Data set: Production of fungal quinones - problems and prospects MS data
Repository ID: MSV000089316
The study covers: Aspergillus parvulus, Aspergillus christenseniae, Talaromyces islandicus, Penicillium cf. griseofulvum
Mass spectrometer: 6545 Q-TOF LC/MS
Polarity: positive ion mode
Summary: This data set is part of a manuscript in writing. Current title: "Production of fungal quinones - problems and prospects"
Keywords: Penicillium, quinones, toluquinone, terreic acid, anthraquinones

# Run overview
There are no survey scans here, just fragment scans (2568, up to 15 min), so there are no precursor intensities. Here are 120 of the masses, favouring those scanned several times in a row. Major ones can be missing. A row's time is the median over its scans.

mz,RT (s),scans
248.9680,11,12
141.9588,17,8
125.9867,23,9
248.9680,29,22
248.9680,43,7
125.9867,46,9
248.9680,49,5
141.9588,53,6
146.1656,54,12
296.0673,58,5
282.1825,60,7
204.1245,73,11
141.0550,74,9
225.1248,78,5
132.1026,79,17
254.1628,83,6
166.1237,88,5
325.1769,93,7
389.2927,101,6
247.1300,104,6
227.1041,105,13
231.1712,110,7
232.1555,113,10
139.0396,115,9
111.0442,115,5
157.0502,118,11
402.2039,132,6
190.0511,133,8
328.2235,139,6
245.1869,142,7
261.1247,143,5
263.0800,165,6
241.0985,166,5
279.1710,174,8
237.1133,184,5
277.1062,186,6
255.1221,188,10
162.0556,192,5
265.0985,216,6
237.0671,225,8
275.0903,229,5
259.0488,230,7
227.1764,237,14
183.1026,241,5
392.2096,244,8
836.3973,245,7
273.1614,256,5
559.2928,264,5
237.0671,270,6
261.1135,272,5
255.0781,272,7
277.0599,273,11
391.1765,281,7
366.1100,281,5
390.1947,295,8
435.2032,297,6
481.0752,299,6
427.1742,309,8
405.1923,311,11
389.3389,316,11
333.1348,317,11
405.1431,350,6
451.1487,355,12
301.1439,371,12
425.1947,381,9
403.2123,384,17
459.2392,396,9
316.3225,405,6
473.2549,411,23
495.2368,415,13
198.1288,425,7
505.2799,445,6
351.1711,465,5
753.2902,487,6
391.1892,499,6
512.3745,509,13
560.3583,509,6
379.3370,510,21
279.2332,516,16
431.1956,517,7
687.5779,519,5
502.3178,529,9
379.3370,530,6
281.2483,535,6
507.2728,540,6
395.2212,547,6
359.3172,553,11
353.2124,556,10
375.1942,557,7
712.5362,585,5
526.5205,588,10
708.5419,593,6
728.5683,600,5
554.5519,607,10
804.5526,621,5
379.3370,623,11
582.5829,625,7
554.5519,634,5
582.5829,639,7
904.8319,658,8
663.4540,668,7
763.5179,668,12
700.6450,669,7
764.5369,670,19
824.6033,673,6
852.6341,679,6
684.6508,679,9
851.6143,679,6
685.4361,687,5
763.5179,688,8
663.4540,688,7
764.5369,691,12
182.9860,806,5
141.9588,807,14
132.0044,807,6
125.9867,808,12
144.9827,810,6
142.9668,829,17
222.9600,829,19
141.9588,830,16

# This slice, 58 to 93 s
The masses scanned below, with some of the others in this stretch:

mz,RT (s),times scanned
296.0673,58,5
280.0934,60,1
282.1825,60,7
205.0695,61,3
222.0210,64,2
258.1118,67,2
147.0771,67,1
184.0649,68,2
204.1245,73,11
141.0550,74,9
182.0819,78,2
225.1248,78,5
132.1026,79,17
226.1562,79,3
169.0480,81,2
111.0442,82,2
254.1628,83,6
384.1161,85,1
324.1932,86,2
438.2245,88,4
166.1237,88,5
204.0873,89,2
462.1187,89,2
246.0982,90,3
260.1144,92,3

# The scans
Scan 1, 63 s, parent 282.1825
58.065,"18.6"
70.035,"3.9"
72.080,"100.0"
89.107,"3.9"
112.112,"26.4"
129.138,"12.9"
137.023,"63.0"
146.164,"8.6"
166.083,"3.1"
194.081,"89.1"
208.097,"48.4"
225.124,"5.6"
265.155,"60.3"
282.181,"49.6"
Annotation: Ion C14H24N3O3+, likely [M+H]+ of C14H23N3O3; structure open. Estimated probability 0.99.
Annotated peaks: 58.065 C3H8N+ | 72.080 C4H10N+ | 112.112 C7H14N+ (C7H10N2O3 lost) | 129.138 C7H17N2+ (C7H7NO3 lost) | 137.023 C7H5O3+ (C7H19N3 lost) | 146.164 C7H20N3+ (C7H4O3 lost) | 194.081 C10H12NO3+ (C4H12N2 lost) | 208.097 C11H14NO3+ (C3H10N2 lost) | 225.124 C11H17N2O3+ (C3H7N lost) | 265.155 C14H21N2O3+ (NH3 lost) | 282.181 C14H24N3O3+ (precursor)

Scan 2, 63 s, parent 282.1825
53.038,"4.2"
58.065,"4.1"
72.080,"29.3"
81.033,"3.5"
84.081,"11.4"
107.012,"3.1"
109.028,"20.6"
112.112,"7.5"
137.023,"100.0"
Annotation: Ion C14H24N3O3+, likely [M+H]+ of C14H23N3O3; structure open. Estimated probability 0.99. Likely class: Benzene and substituted derivatives.
Possible structures for C14H23N3O3 [M+H]+ (probability): N-[3-(4-aminobutylamino)propyl]-2,3-dihydroxybenzamide, NCCCCNCCCNC(=O)c1cccc(O)c1O, p=9% | N-[3-(4-aminobutylamino)propyl]-3,4-dihydroxybenzamide, NCCCCNCCCNC(=O)c1ccc(O)c(O)c1, p=9% | NCCCCNCCCNC(=O)c1cc(O)ccc1O (in silico), p=6% | NCCCNCCCCNC(=O)c1cc(O)ccc1O (in silico), p=3% | something else, p=73%
Annotated peaks: 53.038 C4H5+ | 58.065 C3H8N+ | 72.080 C4H10N+ | 84.081 C5H10N+ (C9H14N2O3 lost) | 109.028 C6H5O2+ (C8H19N3O lost) | 112.112 C7H14N+ (C7H10N2O3 lost) | 137.023 C7H5O3+ (C7H19N3 lost)

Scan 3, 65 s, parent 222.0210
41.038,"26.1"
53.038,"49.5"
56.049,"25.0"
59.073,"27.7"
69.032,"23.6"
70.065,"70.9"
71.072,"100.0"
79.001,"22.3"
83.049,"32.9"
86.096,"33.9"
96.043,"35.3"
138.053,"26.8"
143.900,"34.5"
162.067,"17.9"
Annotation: Ion formula C5H13KNO4S+; adduct and structure open. This ion alone may not settle the call. Estimated probability 0.94.
Annotated peaks: 41.038 C3H5+ | 53.038 C4H5+ | 56.049 C3H6N+ | 70.065 C4H8N+ | 83.049 C5H7O+ | 86.096 C5H12N+ (HKO4S lost) | 96.043 C5H6NO+

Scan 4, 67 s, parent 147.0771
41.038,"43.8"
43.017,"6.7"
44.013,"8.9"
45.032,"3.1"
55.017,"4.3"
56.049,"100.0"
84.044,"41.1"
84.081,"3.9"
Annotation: [M+H]+ of C5H10N2O3, probably Glutamine, NC(=O)CCC(N)C(=O)O. Estimated probability 0.88. Likely class: Carboxylic acids and derivatives.
Possible structures for C5H10N2O3 [M+H]+ (probability): Glutamine, NC(=O)CCC(N)C(=O)O, p=88% | something else, p=12%
Annotated peaks: 41.038 C3H5+ (C2H6N2O3 lost) | 43.017 C2H3O+ (C3H8N2O2 lost) | 44.013 CH2NO+ (C4H9NO2 lost) | 55.017 C3H3O+ (C2H8N2O2 lost) | 56.049 C3H6N+ (C2H5NO3 lost) | 84.044 C4H6NO+ (CH5NO2 lost)

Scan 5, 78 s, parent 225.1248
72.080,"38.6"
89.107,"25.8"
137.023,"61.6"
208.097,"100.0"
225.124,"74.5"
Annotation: Ion C11H17N2O3+, likely [M+H]+ of C11H16N2O3; structure open. Estimated probability 0.98.
Possible structures for C11H16N2O3 [M+H]+ (probability): N-(4-aminobutyl)-2,5-dihydroxybenzamide, NCCCCNC(=O)c1cc(O)ccc1O, p=25% | N-(4-aminobutyl)-2,4-dihydroxybenzamide, NCCCCNC(=O)c1ccc(O)cc1O (in silico), p=5% | Aminochelin, NCCCCNC(=O)c1cccc(O)c1O, p=4% | something else, p=66%
Annotated peaks: 72.080 C4H10N+ (C7H7NO3 lost) | 89.107 C4H13N2+ (C7H4O3 lost) | 137.023 C7H5O3+ (C4H12N2 lost) | 208.097 C11H14NO3+ (NH3 lost) | 225.124 C11H17N2O3+ (precursor)

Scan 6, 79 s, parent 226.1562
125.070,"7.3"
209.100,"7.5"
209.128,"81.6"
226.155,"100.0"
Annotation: Ion C11H20N3O2+, likely [M+H]+ of C11H19N3O2; structure open. Estimated probability 0.95. Likely class: Carboxylic acids and derivatives.
Possible structures for C11H19N3O2 [M+H]+ (probability): NCCCCC1NC(=O)C2CCCN2C1=O, p=40% | something else, p=60%
Annotated peaks: 125.070 C6H9N2O+ (C5H11NO lost) | 209.128 C11H17N2O2+ (NH3 lost) | 226.155 C11H20N3O2+ (precursor)

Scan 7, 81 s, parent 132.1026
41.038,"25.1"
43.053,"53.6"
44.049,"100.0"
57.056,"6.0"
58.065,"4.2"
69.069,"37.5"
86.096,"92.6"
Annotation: Ion formula C6H14NO2+; adduct and structure open. Estimated probability 1.00. Likely class: Carboxylic acids and derivatives.
Annotated peaks: 41.038 C3H5+ (C3H9NO2 lost) | 43.053 C3H7+ (C3H7NO2 lost) | 44.049 C2H6N+ (C4H8O2 lost) | 58.065 C3H8N+ (C3H6O2 lost) | 69.069 C5H9+ (CH5NO2 lost) | 86.096 C5H12N+ (CH2O2 lost)

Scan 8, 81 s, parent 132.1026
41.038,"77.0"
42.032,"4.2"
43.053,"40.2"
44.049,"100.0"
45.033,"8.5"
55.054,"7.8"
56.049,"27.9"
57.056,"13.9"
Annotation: Ion C6H14NO2+, likely [M+H]+ of C6H13NO2; structure open. Estimated probability 1.00. Likely class: Carboxylic acids and derivatives.
Possible structures for C6H13NO2 [M+H]+ (probability): Leucine, CC(C)CC(N)C(=O)O, p=40% | Isoleucine, CCC(C)C(N)C(=O)O, p=20% | something else, p=40%
Annotated peaks: 41.038 C3H5+ (C3H9NO2 lost) | 43.053 C3H7+ (C3H7NO2 lost) | 44.049 C2H6N+ (C4H8O2 lost) | 45.033 C2H5O+ (C4H9NO lost) | 55.054 C4H7+ (C2H7NO2 lost) | 56.049 C3H6N+ (C3H8O2 lost)

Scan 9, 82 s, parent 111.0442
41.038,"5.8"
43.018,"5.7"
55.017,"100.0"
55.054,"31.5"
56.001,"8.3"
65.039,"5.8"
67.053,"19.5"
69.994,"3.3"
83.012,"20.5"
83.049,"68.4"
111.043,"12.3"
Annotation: Ion formula probably C6H7O2+. Estimated probability 0.89.
Possible structures for C6H8O3 [M+H-H2O]+ (probability): 3,4-dihydro-2H-pyran-5-carboxylic acid, O=C(O)C1=COCCC1, p=7% | O=C1CCOC=C1CO (in silico), p=7% | something else, p=86%
Annotated peaks: 41.038 C3H5+ (C3H2O2 lost) | 43.018 C2H3O+ (C4H4O lost) | 55.017 C3H3O+ (C3H4O lost) | 55.054 C4H7+ (C2O2 lost) | 65.039 C5H5+ (CH2O2 lost) | 67.053 C5H7+ (CO2 lost) | 83.012 C4H3O2+ (C2H4 lost) | 83.049 C5H7O+ (CO lost) | 111.043 C6H7O2+ (precursor)

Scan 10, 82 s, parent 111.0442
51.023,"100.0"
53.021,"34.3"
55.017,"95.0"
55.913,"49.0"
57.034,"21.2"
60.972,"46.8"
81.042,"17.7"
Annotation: Ion C6H7O2+, likely [M+H]+ of C6H6O2; structure open. Estimated probability 0.96.
Possible structures for C6H6O2 [M+H]+ (probability): 2-Acetylfuran, CC(=O)c1ccco1, p=46% | cyclohex-3-en-5-yne-1,3-diol, OC1=CC#CC(O)C1, p=5% | 7-oxabicyclo[4.1.0]hepta-2,4-dien-2-ol, OC1=CC=CC2OC12, p=5% | something else, p=44%
Annotated peaks: 51.023 C4H3+ (C2H4O2 lost) | 55.017 C3H3O+ (C3H4O lost) | 57.034 C3H5O+ (C3H2O lost)

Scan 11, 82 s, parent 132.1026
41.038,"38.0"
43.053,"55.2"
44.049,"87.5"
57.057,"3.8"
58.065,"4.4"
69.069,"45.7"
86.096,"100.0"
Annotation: Tentative: Leucine (C6H13NO2, [M+H]+), CC(C)CC(N)C(=O)O, or a close isomer. The spectrum does not separate it from Norleucine (CCCCC(N)C(=O)O).
Annotated peaks: 41.038 C3H5+ (C3H9NO2 lost) | 43.053 C3H7+ (C3H7NO2 lost) | 44.049 C2H6N+ (C4H8O2 lost) | 69.069 C5H9+ (CH5NO2 lost) | 86.096 C5H12N+ (CH2O2 lost)

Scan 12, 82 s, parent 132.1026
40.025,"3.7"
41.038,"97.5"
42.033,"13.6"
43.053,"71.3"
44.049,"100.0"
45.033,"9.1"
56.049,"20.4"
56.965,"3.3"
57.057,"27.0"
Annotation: Ion formula C6H14NO2+; adduct and structure open. Estimated probability 1.00.
Annotated peaks: 41.038 C3H5+ (C3H9NO2 lost) | 42.033 C2H4N+ (C4H10O2 lost) | 43.053 C3H7+ (C3H7NO2 lost) | 44.049 C2H6N+ (C4H8O2 lost) | 45.033 C2H5O+ (C4H9NO lost) | 56.049 C3H6N+ (C3H8O2 lost)

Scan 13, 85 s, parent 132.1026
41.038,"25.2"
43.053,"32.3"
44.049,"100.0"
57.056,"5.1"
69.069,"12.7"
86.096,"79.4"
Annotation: Ion formula C6H14NO2+; adduct and structure open. Estimated probability 1.00. Likely class: Carboxylic acids and derivatives.
Annotated peaks: 41.038 C3H5+ (C3H9NO2 lost) | 43.053 C3H7+ (C3H7NO2 lost) | 44.049 C2H6N+ (C4H8O2 lost) | 69.069 C5H9+ (CH5NO2 lost) | 86.096 C5H12N+ (CH2O2 lost)

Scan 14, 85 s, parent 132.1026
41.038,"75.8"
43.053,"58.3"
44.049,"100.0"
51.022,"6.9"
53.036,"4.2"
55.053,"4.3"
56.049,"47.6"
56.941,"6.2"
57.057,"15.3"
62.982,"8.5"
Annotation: Level 3: C6H13NO2 | [M+H]+ | Leucine or isomer | NC(CC(C)C)C(=O)O Could also be Norleucine (CCCCC(N)C(=O)O).
Annotated peaks: 41.038 C3H5+ (C3H9NO2 lost) | 43.053 C3H7+ (C3H7NO2 lost) | 44.049 C2H6N+ (C4H8O2 lost) | 55.053 C4H7+ (C2H7NO2 lost)

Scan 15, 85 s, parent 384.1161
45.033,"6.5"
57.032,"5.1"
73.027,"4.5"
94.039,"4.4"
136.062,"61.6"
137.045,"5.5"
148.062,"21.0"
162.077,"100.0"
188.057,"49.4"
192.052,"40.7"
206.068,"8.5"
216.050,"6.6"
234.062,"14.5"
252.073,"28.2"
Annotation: Level 3: C14H17N5O8 | [M+H]+ | S-N6-succinyladenosine or isomer | O=C(O)CC(Nc1ncnc2c1ncn2C1OC(CO)C(O)C1O)C(=O)O. (Nucleosides, nucleotides, and analogues > Purine nucleosides).
Annotated peaks: 73.027 C3H5O2+ | 136.062 C5H6N5+ | 148.062 C6H6N5+ | 188.057 C8H6N5O+ (C6H12O7 lost) | 192.052 C7H6N5O2+ (C7H12O6 lost) | 234.062 C9H8N5O3+ (C5H10O5 lost) | 252.073 C9H10N5O4+ (C5H8O4 lost)

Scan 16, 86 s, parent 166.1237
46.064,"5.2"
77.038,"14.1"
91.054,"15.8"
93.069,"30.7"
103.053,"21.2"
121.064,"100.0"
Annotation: Ion formula C10H16NO+; adduct and structure open. Estimated probability 1.00.
Annotated peaks: 46.064 C2H8N+ (C8H8O lost) | 77.038 C6H5+ (C4H11NO lost) | 91.054 C7H7+ (C3H9NO lost) | 93.069 C7H9+ (C3H7NO lost) | 103.053 C8H7+ | 121.064 C8H9O+ (C2H7N lost)

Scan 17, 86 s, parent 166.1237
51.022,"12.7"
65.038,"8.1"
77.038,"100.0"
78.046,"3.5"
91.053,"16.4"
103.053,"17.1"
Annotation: Ion formula C10H16NO+; adduct and structure open. Estimated probability 1.00. Likely class: Benzene and substituted derivatives.
Annotated peaks: 51.022 C4H3+ (C6H13NO lost) | 65.038 C5H5+ (C5H11NO lost) | 77.038 C6H5+ (C4H11NO lost) | 91.053 C7H7+ (C3H9NO lost) | 103.053 C8H7+

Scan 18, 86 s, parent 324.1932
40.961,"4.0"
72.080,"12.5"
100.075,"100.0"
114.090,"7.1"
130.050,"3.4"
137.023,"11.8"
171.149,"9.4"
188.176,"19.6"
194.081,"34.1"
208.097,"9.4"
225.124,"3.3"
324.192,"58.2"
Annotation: Ion C16H26N3O4+, likely [M+H]+ of C16H25N3O4; structure open. Estimated probability 0.96.
Annotated peaks: 72.080 C4H10N+ | 100.075 C5H10NO+ | 114.090 C6H12NO+ | 137.023 C7H5O3+ (C9H21N3O lost) | 171.149 C9H19N2O+ (C7H7NO3 lost) | 188.176 C9H22N3O+ (C7H4O3 lost) | 194.081 C10H12NO3+ (C6H14N2O lost) | 208.097 C11H14NO3+ (C5H12N2O lost) | 324.192 C16H26N3O4+ (precursor)

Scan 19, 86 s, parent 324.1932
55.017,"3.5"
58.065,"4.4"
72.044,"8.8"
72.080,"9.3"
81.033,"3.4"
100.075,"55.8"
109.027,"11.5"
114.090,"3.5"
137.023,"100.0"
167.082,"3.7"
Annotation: Ion C16H26N3O4+, likely [M+H]+ of C16H25N3O4; structure open. Estimated probability 0.96. Likely class: Benzene and substituted derivatives.
Annotated peaks: 58.065 C3H8N+ | 72.044 C3H6NO+ | 72.080 C4H10N+ | 100.075 C5H10NO+ | 109.027 C6H5O2+ | 137.023 C7H5O3+ (C9H21N3O lost)

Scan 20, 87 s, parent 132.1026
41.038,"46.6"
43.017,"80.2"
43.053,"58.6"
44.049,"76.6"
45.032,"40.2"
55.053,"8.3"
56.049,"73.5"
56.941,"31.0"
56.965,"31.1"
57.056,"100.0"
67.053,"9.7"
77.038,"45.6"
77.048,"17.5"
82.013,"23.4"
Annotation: Ion C6H14NO2+, likely [M+H]+ of C6H13NO2; structure open. Estimated probability 0.93. Likely class: Carboxylic acids and derivatives.
Possible structures for C6H13NO2 [M+H]+ (probability): Leucine, CC(C)CC(N)C(=O)O, p=38% | Isoleucine, CCC(C)C(N)C(=O)O, p=20% | something else, p=42%
Annotated peaks: 41.038 C3H5+ (C3H9NO2 lost) | 43.017 C2H3O+ (C4H11NO lost) | 43.053 C3H7+ (C3H7NO2 lost) | 44.049 C2H6N+ (C4H8O2 lost) | 45.032 C2H5O+ (C4H9NO lost) | 55.053 C4H7+ (C2H7NO2 lost) | 56.049 C3H6N+ (C3H8O2 lost) | 67.053 C5H7+

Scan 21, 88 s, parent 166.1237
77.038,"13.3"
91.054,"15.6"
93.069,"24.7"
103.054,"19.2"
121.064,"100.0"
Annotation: Ion formula C10H16NO+; adduct and structure open. Estimated probability 1.00.
Annotated peaks: 77.038 C6H5+ (C4H11NO lost) | 91.054 C7H7+ (C3H9NO lost) | 93.069 C7H9+ (C3H7NO lost) | 103.054 C8H7+ | 121.064 C8H9O+ (C2H7N lost)

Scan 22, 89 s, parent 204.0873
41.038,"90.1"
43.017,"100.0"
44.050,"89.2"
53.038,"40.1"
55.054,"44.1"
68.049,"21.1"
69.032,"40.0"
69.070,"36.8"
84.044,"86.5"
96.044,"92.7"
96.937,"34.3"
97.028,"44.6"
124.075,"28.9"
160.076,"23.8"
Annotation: Ion formula C8H14NO5+; adduct and structure open. Estimated probability 1.00.
Annotated peaks: 41.038 C3H5+ (C5H9NO5 lost) | 43.017 C2H3O+ (C6H11NO4 lost) | 44.050 C2H6N+ (C6H8O5 lost) | 53.038 C4H5+ (C4H9NO5 lost) | 55.054 C4H7+ (C4H7NO5 lost) | 68.049 C4H6N+ (C4H8O5 lost) | 69.032 C4H5O+ (C4H9NO4 lost) | 69.070 C5H9+ (C3H5NO5 lost) | 84.044 C4H6NO+ (C4H8O4 lost) | 96.044 C5H6NO+ (C3H8O4 lost) | 97.028 C5H5O2+ (C3H9NO3 lost) | 124.075 C7H10NO+ (CH4O4 lost)

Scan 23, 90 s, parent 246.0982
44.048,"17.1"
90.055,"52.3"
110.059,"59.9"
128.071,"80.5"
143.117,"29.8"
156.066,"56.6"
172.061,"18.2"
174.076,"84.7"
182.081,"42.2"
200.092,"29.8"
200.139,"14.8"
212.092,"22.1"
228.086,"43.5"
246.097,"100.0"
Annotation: Ion C10H16NO6+, likely [M+H]+ of C10H15NO6; structure open. Estimated probability 0.82. Likely class: Carboxylic acids and derivatives.
Annotated peaks: 44.048 C2H6N+ | 90.055 C3H8NO2+ (C7H8O4 lost) | 110.059 C6H8NO+ (C4H8O5 lost) | 128.071 C6H10NO2+ (C4H6O4 lost) | 156.066 C7H10NO3+ (C3H6O3 lost) | 172.061 C7H10NO4+ (C3H6O2 lost) | 174.076 C7H12NO4+ (C3H4O2 lost) | 182.081 C9H12NO3+ (CH2O2 + H2O lost) | 200.092 C9H14NO4+ (CH2O2 lost) | 228.086 C10H14NO5+ (H2O lost) | 246.097 C10H16NO6+ (precursor)

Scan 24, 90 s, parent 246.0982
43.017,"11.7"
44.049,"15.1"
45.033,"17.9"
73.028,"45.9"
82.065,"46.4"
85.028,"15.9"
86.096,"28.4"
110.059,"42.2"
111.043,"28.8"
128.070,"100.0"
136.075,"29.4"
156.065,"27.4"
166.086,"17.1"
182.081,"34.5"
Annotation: Ion C10H16NO6+, likely [M+H]+ of C10H15NO6; structure open. Estimated probability 0.92. Likely class: Carboxylic acids and derivatives.
Annotated peaks: 43.017 C2H3O+ | 44.049 C2H6N+ | 45.033 C2H5O+ | 73.028 C3H5O2+ (C7H11NO4 lost) | 82.065 C5H8N+ (C5H8O6 lost) | 85.028 C4H5O2+ (C6H11NO4 lost) | 86.096 C5H12N+ (C5H4O6 lost) | 110.059 C6H8NO+ (C4H8O5 lost) | 111.043 C6H7O2+ (C4H9NO4 lost) | 128.070 C6H10NO2+ (C4H6O4 lost) | 136.075 C8H10NO+ (C2H6O5 lost) | 156.065 C7H10NO3+ (C3H6O3 lost) | 166.086 C9H12NO2+ (CH4O4 lost) | 182.081 C9H12NO3+ (CH2O2 + H2O lost)

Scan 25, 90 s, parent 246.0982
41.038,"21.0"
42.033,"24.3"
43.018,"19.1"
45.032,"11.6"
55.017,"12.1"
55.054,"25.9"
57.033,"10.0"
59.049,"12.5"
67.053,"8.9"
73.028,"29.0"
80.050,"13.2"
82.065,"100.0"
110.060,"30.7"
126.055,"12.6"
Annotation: Ion C10H16NO6+, likely [M+H]+ of C10H15NO6; structure open. Estimated probability 0.76.
Annotated peaks: 41.038 C3H5+ | 42.033 C2H4N+ | 43.018 C2H3O+ | 45.032 C2H5O+ | 55.017 C3H3O+ (C7H13NO5 lost) | 55.054 C4H7+ (C6H9NO6 lost) | 57.033 C3H5O+ (C7H11NO5 lost) | 59.049 C3H7O+ (C7H9NO5 lost) | 67.053 C5H7+ (C5H9NO6 lost) | 73.028 C3H5O2+ (C7H11NO4 lost) | 80.050 C5H6N+ (C5H10O6 lost) | 82.065 C5H8N+ (C5H8O6 lost) | 110.060 C6H8NO+ (C4H8O5 lost) | 126.055 C6H8NO2+ (C4H8O4 lost)

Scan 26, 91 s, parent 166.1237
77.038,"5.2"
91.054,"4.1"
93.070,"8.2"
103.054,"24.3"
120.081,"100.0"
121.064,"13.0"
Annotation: Ion formula C10H16NO+; adduct and structure open. Estimated probability 1.00.
Annotated peaks: 77.038 C6H5+ (C4H11NO lost) | 91.054 C7H7+ (C3H9NO lost) | 93.070 C7H9+ (C3H7NO lost) | 103.054 C8H7+ | 120.081 C8H10N+ (C2H6O lost) | 121.064 C8H9O+ (C2H7N lost)

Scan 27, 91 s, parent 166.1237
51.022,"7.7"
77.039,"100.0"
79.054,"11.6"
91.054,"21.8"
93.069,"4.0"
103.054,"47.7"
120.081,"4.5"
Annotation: Ion formula C10H16NO+; adduct and structure open. Estimated probability 1.00.
Annotated peaks: 51.022 C4H3+ (C6H13NO lost) | 77.039 C6H5+ (C4H11NO lost) | 79.054 C6H7+ (C4H9NO lost) | 91.054 C7H7+ (C3H9NO lost) | 93.069 C7H9+ (C3H7NO lost) | 103.054 C8H7+ | 120.081 C8H10N+ (C2H6O lost)

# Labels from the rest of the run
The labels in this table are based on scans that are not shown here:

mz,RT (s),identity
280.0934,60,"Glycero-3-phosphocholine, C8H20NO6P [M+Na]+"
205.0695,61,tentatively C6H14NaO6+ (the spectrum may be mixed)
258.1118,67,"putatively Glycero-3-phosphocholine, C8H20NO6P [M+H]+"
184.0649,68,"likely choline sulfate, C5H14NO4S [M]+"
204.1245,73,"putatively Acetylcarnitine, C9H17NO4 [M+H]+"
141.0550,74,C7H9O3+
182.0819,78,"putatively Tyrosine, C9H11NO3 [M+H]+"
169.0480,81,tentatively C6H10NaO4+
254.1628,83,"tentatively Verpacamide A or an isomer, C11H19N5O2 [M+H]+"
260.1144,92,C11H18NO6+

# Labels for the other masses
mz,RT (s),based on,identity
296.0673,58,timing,probably [M+K]+ of the molecule that gives 280.0934 (Glycero-3-phosphocholine)
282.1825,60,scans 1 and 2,probably C14H23N3O3 [M+H]+
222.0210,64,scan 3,probably C5H13KNO4S+
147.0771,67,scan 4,"likely Glutamine, C5H10N2O3 [M+H]+"
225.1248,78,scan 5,probably C11H16N2O3 [M+H]+
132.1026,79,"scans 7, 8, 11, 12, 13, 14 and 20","tentatively Leucine or an isomer, C6H13NO2 [M+H]+"
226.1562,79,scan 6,probably C11H19N3O2 [M+H]+
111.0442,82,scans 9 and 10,probably C6H6O2 [M+H]+
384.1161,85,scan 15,"tentatively S-N6-succinyladenosine or an isomer, C14H17N5O8 [M+H]+"
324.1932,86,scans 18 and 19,probably C16H25N3O4 [M+H]+
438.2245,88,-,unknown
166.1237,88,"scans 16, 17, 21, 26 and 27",C10H16NO+
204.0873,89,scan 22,C8H14NO5+
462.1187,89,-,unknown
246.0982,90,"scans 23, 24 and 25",probably C10H15NO6 [M+H]+

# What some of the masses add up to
- At 60 s, 2 masses probably come from one molecule, Glycero-3-phosphocholine (C8H20NO6P): 280.0934 [M+Na]+ and 296.0673 [M+K]+.